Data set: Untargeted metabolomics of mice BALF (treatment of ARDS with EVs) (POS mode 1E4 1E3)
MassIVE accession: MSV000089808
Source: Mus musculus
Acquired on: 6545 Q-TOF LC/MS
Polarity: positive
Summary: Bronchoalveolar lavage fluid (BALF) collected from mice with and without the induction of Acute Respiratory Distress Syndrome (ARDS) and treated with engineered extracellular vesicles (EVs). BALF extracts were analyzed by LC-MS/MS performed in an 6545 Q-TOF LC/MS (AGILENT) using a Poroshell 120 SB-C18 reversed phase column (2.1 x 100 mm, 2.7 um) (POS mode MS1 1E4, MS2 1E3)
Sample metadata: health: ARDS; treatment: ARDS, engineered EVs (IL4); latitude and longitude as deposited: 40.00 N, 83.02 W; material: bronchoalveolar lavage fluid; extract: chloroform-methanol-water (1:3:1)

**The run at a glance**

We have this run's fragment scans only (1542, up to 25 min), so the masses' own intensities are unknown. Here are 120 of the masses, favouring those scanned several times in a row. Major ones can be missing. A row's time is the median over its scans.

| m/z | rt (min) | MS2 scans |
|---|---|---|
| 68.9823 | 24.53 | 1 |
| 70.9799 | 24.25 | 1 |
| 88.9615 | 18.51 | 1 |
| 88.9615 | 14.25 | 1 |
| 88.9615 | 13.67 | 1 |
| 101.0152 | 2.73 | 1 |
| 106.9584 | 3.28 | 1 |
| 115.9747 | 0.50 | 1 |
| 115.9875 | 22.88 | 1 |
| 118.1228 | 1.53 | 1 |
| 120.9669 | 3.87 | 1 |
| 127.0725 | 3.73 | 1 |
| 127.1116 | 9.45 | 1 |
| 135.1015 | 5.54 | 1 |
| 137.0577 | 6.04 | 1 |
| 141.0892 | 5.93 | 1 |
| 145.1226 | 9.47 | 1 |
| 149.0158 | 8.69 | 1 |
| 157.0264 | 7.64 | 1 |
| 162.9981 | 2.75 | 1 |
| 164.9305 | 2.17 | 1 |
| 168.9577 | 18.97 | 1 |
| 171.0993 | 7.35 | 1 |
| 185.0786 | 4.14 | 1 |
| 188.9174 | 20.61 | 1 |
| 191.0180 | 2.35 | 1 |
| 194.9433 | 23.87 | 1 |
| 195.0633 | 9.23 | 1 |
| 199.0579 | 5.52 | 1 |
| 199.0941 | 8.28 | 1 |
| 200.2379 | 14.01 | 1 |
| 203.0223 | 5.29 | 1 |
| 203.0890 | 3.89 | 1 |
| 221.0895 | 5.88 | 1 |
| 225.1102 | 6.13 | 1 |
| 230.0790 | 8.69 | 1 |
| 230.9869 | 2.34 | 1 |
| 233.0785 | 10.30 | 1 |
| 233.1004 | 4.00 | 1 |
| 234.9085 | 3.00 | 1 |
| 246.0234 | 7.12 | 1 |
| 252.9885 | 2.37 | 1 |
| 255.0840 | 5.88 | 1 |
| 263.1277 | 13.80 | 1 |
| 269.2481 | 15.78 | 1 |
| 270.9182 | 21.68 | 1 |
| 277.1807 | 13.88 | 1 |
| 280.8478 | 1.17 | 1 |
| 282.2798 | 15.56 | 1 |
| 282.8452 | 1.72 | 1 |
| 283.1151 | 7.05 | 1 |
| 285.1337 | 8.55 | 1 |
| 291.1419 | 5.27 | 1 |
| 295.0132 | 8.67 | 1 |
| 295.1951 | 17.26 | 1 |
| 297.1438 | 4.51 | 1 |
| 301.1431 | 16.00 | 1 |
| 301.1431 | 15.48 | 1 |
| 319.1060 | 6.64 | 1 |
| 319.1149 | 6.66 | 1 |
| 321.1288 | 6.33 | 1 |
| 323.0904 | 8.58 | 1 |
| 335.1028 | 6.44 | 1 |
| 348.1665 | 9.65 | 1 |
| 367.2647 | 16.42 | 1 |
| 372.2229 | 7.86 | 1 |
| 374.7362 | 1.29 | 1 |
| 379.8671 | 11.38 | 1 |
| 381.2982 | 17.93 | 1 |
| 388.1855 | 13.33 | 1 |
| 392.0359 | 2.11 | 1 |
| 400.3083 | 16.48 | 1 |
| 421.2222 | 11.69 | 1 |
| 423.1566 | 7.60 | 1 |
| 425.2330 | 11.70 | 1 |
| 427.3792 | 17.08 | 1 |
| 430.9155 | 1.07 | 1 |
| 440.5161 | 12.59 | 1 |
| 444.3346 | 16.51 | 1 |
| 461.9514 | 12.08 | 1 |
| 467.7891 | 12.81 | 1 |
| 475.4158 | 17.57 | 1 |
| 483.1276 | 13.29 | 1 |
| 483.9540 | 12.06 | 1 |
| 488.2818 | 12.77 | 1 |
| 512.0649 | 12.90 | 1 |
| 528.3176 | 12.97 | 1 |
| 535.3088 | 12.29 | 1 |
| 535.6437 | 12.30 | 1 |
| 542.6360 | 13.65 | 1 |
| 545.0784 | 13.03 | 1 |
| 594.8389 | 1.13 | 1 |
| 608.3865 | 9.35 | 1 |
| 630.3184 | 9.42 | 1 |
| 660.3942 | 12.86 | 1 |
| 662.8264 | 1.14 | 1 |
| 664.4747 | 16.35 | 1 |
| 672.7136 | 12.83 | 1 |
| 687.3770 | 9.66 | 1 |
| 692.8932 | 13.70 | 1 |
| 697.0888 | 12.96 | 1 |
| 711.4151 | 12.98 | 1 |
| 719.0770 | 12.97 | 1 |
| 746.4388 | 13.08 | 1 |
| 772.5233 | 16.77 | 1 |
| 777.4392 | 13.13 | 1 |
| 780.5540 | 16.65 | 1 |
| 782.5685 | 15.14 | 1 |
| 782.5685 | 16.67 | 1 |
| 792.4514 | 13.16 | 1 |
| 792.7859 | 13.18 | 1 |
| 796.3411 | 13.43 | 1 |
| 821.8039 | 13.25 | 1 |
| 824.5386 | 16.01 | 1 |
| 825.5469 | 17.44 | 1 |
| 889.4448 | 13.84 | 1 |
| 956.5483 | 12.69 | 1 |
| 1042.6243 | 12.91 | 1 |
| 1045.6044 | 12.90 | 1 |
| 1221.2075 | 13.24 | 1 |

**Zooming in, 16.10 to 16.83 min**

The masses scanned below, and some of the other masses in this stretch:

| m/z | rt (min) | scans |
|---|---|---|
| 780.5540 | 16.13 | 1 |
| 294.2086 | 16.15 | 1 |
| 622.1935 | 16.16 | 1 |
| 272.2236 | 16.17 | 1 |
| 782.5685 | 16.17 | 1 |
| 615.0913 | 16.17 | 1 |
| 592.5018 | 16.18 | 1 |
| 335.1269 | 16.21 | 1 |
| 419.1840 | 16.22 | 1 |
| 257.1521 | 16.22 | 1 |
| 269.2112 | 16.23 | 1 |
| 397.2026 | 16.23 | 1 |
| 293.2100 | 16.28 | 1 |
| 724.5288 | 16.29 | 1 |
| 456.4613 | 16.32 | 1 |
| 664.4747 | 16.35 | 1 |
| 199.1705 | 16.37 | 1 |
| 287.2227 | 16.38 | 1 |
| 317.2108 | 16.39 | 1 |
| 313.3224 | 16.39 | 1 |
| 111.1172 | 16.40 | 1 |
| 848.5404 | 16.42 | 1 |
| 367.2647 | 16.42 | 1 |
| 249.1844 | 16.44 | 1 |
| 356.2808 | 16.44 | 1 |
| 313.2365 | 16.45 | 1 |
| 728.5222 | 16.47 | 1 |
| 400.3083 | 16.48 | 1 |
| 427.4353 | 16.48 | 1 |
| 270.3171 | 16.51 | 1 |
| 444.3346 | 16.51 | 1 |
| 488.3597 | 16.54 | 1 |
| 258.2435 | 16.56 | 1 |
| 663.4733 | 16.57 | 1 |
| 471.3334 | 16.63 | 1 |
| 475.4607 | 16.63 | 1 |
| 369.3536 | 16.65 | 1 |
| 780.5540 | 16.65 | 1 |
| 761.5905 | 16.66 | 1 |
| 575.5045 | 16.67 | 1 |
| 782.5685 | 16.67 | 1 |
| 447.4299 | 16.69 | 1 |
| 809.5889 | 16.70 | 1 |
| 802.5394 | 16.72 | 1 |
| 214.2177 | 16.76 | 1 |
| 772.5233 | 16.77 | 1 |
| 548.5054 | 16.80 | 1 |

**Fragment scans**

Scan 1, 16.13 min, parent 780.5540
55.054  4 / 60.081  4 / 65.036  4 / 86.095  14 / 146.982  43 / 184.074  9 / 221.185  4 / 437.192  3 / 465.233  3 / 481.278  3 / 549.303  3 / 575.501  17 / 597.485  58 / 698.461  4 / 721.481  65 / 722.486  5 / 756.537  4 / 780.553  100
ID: Likely formula C42H80NO8P ([M+Na]+, ion C42H80NNaO8P+). Estimated probability 0.95. Class: Glycerophospholipids.
Assigned peaks: 55.054 = C4H7+; 60.081 = C3H10N+; 146.982 = C2H5NaO4P+; 575.501 = C35H68NaO4+; 721.481 = C39H71NaO8P+ loss of C3H9N; 780.553 = C42H80NNaO8P+ (precursor)

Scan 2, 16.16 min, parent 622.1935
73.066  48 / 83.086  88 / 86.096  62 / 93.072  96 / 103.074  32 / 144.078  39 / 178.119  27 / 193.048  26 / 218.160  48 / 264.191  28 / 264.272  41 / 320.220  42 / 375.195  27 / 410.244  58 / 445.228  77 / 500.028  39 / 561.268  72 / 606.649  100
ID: Unknown.

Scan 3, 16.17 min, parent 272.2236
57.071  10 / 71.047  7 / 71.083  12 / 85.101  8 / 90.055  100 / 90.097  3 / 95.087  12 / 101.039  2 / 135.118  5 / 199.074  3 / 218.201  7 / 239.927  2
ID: Likely formula C15H29NO3 ([M+H]+, ion C15H30NO3+). This scan alone may not settle the call. Estimated probability 0.77.
Assigned peaks: 57.071 = C4H9+; 85.101 = C6H13+; 90.055 = C3H8NO2+; 95.087 = C7H11+

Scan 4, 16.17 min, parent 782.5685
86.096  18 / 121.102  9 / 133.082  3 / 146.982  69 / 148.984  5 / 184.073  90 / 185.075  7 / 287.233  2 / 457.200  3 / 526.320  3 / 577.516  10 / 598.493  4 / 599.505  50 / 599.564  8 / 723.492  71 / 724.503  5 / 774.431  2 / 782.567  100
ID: Composition C42H82NNaO8P+; not identified further. Estimated probability 0.97. Class: Glycerophospholipids.
Assigned peaks: 86.096 = C5H12N+; 121.102 = C9H13+; 146.982 = C2H5NaO4P+; 577.516 = C35H70NaO4+; 598.493 = C33H70NNaO4P+; 599.505 = C39H67O4+; 723.492 = C39H73NaO8P+ loss of C3H9N; 782.567 = C42H82NNaO8P+ (precursor)

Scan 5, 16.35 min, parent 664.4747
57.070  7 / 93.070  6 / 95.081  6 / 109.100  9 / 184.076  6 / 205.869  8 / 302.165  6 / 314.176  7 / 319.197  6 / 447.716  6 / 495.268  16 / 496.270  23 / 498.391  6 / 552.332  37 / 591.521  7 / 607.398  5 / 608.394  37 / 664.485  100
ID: No annotation.

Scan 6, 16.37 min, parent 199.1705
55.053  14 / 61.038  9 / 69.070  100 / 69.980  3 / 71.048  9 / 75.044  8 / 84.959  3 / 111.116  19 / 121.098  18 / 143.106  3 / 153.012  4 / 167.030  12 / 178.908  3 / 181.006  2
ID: Likely formula C12H22O2 ([M+H]+, ion C12H23O2+). This scan alone may not settle the call. Estimated probability 0.84.
Assigned peaks: 55.053 = C4H7+; 69.070 = C5H9+; 71.048 = C4H7O+; 75.044 = C3H7O2+; 111.116 = C8H15+ loss of C4H8O2

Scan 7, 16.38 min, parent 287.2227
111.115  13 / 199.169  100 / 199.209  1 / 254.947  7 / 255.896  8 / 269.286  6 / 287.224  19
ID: Ion formula probably C16H31O4+. This ion alone may not settle the call. Estimated probability 0.83.
Assigned peaks: 199.169 = C12H23O2+ loss of C4H8O2; 287.224 = C16H31O4+ (precursor)

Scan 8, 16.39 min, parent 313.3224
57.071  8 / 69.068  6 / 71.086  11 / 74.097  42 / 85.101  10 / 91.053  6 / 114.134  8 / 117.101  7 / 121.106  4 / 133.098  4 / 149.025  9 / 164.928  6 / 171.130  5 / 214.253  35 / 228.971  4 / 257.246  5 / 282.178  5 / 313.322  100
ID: Ion formula probably C19H41N2O+. The call may need more than this one scan. Estimated probability 0.72.
Possible structures for C19H40N2O [M+H]+ (probability): 1-decyl-3-octylurea, CCCCCCCCCCNC(=O)NCCCCCCCC 32%; not listed 68%
Assigned peaks: 57.071 = C4H9+; 71.086 = C5H11+; 74.097 = C4H12N+; 85.101 = C6H13+; 214.253 = C14H32N+ loss of C5H9NO; 313.322 = C19H41N2O+ (precursor)

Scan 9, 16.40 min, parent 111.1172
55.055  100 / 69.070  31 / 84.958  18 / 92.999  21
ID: Composition C8H15+; not identified further. This scan alone may not settle the call. Estimated probability 0.98.
Assigned peaks: 55.055 = C4H7+ loss of C4H8; 69.070 = C5H9+ loss of C3H6

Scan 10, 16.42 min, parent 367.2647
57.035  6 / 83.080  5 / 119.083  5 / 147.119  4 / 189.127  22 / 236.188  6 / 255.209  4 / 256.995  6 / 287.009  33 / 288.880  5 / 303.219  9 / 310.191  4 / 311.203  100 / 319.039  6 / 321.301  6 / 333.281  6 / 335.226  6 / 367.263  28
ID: Ion formula probably C25H35O2+. This scan alone may not settle the call.

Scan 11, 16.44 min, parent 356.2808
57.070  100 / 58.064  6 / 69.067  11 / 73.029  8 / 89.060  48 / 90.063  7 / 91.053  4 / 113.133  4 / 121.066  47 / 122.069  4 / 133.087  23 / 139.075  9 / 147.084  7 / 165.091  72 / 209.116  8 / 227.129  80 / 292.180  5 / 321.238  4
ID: [M+NH4]+ of C20H34O4, probably CC(C)(C)CC(C)(C)c1ccc(OCCOCCOCCO)cc1. Estimated probability 0.71. Class: Benzene and substituted derivatives.
Possible structures for C20H34O4 [M+NH4]+ (probability): CC(C)(C)CC(C)(C)c1ccc(OCCOCCOCCO)cc1 71%; not listed 29%
Assigned peaks: 57.070 = C4H9+ from *C(C)(C)C; 73.029 = C3H5O2+; 113.133 = C8H17+ from *C(C)(C)CC(C)(C)C; 121.066 = C8H9O+; 139.075 = C8H11O2+; 165.091 = C10H13O2+; 227.129 = C12H19O4+ from *c1ccc(OCCOCCOCCO)cc1

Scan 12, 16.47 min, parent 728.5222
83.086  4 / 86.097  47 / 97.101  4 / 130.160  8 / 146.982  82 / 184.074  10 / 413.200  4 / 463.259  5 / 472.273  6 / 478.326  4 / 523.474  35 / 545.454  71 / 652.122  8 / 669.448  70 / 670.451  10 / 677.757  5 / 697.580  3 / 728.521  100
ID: Likely formula C38H76NO8P ([M+Na]+, ion C38H76NNaO8P+). Estimated probability 0.73. Class: Glycerophospholipids.
Assigned peaks: 83.086 = C6H11+; 86.097 = C5H12N+; 97.101 = C7H13+; 130.160 = C8H20N+; 146.982 = C2H5NaO4P+; 478.326 = C22H50NNaO6P+; 523.474 = C33H63O4+; 545.454 = C33H62NaO4+; 669.448 = C35H67NaO8P+ loss of C3H9N; 728.521 = C38H76NNaO8P+ (precursor)

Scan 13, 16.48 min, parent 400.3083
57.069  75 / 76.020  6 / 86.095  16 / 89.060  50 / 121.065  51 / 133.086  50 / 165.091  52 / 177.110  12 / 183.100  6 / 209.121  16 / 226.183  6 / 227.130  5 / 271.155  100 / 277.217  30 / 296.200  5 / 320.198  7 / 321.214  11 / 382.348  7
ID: Composition C22H42NO5+; not identified further. Estimated probability 1.00. Class: Benzene and substituted derivatives.
Assigned peaks: 57.069 = C4H9+; 121.065 = C8H9O+; 165.091 = C10H13O2+; 271.155 = C14H23O5+

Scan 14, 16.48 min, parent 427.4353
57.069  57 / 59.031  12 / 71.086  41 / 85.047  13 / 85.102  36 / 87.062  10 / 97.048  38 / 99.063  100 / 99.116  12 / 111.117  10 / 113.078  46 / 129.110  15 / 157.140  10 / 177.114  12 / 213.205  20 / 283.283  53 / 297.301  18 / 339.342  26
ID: Not annotated.

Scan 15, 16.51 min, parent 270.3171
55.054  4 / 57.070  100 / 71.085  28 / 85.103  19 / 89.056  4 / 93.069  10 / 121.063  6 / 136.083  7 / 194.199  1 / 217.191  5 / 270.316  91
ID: Composition C18H40N+; not identified further. Estimated probability 1.00. Class: Organonitrogen compounds.
Assigned peaks: 57.070 = C4H9+; 71.085 = C5H11+; 270.316 = C18H40N+ (precursor)

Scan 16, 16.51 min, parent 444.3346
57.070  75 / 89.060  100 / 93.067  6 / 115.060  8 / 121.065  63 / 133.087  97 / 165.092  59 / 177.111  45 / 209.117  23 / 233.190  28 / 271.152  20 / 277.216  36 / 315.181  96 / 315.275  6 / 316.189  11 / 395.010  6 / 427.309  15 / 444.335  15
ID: [M+NH4]+ of C24H42O6, probably CC(C)(C)CC(C)(C)c1ccc(OCCOCCOCCOCCOCCO)cc1. Estimated probability 0.76. Class: Benzene and substituted derivatives.
Possible structures for C24H42O6 [M+NH4]+ (probability): CC(C)(C)CC(C)(C)c1ccc(OCCOCCOCCOCCOCCO)cc1 76%; not listed 24%
Assigned peaks: 57.070 = C4H9+ from *C(C)(C)C; 121.065 = C8H9O+; 165.092 = C10H13O2+; 209.117 = C12H17O3+; 233.190 = C16H25O+ from *CCOc1ccc(C(C)(C)CC(C)(C)C)cc1; 315.181 = C16H27O6+ from *c1ccc(OCCOCCOCCOCCOCCO)cc1; 444.335 = C24H46NO6+ (precursor)

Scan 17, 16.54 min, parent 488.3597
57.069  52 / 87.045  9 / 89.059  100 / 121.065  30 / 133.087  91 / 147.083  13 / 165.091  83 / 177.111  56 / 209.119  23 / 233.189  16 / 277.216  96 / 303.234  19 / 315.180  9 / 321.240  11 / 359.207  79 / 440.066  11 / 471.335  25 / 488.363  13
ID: [M+NH4]+ of C26H46O7, probably CC(C)(C)CC(C)(C)c1ccc(OCCOCCOCCOCCOCCOCCO)cc1. Estimated probability 0.77. Class: Benzene and substituted derivatives.
Possible structures for C26H46O7 [M+NH4]+ (probability): CC(C)(C)CC(C)(C)c1ccc(OCCOCCOCCOCCOCCOCCO)cc1 77%; not listed 23%
Assigned peaks: 57.069 = C4H9+ from *C(C)(C)C; 87.045 = C4H7O2+; 121.065 = C8H9O+; 165.091 = C10H13O2+; 315.180 = C16H27O6+; 359.207 = C18H31O7+ from *c1ccc(OCCOCCOCCOCCOCCOCCO)cc1; 488.363 = C26H50NO7+ (precursor)

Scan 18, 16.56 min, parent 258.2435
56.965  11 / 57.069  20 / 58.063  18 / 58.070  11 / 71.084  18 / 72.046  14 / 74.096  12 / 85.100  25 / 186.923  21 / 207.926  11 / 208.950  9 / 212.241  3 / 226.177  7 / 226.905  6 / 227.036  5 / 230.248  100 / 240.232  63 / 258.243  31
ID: Composition C15H32NO2+; not identified further. Estimated probability 0.97.
Assigned peaks: 57.069 = C4H9+; 74.096 = C4H12N+; 230.248 = C14H32NO+ loss of CO; 240.232 = C15H30NO+ loss of H2O; 258.243 = C15H32NO2+ (precursor)

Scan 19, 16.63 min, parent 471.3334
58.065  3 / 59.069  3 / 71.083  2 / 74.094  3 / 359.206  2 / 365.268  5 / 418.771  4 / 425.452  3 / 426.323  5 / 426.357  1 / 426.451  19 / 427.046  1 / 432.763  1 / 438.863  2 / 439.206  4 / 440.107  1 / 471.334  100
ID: Composition C26H47O7+; not identified further. This scan alone may not settle the call.

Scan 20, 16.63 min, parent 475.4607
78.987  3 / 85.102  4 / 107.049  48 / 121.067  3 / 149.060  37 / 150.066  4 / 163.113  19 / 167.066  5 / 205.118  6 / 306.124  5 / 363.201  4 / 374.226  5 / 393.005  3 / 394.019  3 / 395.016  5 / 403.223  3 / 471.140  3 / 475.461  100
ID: Ion formula probably C29H60N2NaO+. This ion alone may not settle the call.

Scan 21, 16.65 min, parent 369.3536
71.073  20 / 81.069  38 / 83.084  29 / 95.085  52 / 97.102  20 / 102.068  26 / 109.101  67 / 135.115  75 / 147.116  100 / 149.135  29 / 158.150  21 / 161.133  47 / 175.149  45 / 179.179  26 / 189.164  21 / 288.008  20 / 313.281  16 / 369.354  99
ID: No confident match or formula.

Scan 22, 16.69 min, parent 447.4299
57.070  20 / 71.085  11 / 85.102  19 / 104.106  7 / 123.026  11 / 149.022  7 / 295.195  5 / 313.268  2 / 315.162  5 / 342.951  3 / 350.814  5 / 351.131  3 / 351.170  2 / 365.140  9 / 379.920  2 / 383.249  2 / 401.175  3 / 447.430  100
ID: Composition C27H56N2NaO+; not identified further. This ion alone may not settle the call.

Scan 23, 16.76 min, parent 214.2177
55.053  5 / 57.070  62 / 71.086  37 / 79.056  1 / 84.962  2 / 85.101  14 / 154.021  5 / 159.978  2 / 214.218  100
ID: Composition C13H28NO+; not identified further. Estimated probability 1.00.
Assigned peaks: 57.070 = C4H9+; 71.086 = C5H11+; 85.101 = C6H13+; 214.218 = C13H28NO+ (precursor)

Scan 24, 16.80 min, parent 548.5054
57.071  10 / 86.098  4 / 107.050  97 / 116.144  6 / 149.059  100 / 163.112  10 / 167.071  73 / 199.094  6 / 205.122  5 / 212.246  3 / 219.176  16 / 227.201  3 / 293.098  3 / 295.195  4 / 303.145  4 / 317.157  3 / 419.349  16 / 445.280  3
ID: [M+NH4]+ of C35H62O3; a weak lead is Irganox 1076, CCCCCCCCCCCCCCCCCCOC(=O)CCc1cc(C(C)(C)C)c(O)c(C(C)(C)C)c1 or something close to it. Estimated probability 0.65. Class: Fatty Acyls. This scan alone may not settle the call.
Assigned peaks: 107.050 = C7H7O+; 149.059 = C9H9O2+; 163.112 = C11H15O+; 167.071 = C9H11O3+; 205.122 = C13H17O2+

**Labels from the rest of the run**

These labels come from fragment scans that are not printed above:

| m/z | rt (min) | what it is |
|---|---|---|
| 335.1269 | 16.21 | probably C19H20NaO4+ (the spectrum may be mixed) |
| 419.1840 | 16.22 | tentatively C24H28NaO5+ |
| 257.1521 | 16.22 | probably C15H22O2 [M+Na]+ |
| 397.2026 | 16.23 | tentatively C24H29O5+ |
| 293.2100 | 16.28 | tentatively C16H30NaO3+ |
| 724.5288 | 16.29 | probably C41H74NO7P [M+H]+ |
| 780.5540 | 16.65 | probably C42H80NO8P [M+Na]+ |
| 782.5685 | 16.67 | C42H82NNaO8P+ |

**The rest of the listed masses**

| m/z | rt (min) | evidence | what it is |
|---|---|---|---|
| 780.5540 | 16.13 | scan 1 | probably C42H80NO8P [M+Na]+ |
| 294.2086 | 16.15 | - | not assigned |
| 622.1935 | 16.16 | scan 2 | not assigned |
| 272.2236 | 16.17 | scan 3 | probably C15H29NO3 [M+H]+ |
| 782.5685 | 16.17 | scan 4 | C42H82NNaO8P+ |
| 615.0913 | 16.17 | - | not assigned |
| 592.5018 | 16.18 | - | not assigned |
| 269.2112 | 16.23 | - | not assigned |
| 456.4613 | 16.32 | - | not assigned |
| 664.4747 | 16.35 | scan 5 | not assigned |
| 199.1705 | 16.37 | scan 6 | probably C12H22O2 [M+H]+ |
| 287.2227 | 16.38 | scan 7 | tentatively C16H31O4+ |
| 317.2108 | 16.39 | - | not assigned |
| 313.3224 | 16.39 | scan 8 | tentatively C19H41N2O+ |
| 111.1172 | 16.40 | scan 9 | probably C8H15+ |
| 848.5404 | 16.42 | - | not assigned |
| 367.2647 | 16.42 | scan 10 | tentatively C25H35O2+ |
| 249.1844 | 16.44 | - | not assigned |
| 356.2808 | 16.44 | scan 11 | likely CC(C)(C)CC(C)(C)c1ccc(OCCOCCOCCO)cc1, C20H34O4 [M+NH4]+, usually a lab contaminant |
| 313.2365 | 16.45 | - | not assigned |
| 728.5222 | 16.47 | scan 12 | probably C38H76NO8P [M+Na]+ |
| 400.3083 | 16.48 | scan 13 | C22H42NO5+ |
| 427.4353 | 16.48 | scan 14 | not assigned |
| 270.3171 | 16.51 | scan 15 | C18H40N+ |
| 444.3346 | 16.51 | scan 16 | likely CC(C)(C)CC(C)(C)c1ccc(OCCOCCOCCOCCOCCO)cc1, C24H42O6 [M+NH4]+, usually a lab contaminant |
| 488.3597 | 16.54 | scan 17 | likely CC(C)(C)CC(C)(C)c1ccc(OCCOCCOCCOCCOCCOCCO)cc1, C26H46O7 [M+NH4]+, usually a lab contaminant |
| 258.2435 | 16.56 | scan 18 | C15H32NO2+ |
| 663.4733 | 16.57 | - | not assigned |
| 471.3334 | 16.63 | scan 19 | probably C26H47O7+ |
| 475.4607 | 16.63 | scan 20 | tentatively C29H60N2NaO+ |
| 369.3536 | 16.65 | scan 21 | not assigned |
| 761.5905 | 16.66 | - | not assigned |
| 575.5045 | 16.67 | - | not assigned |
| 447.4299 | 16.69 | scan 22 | probably C27H56N2NaO+ |
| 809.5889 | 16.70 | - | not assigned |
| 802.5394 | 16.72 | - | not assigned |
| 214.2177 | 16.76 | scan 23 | C13H28NO+ |
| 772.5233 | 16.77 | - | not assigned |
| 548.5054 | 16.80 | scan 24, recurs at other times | tentatively Irganox 1076 or an isomer, C35H62O3 [M+NH4]+, usually a lab contaminant (perhaps background, or a peak's tail) |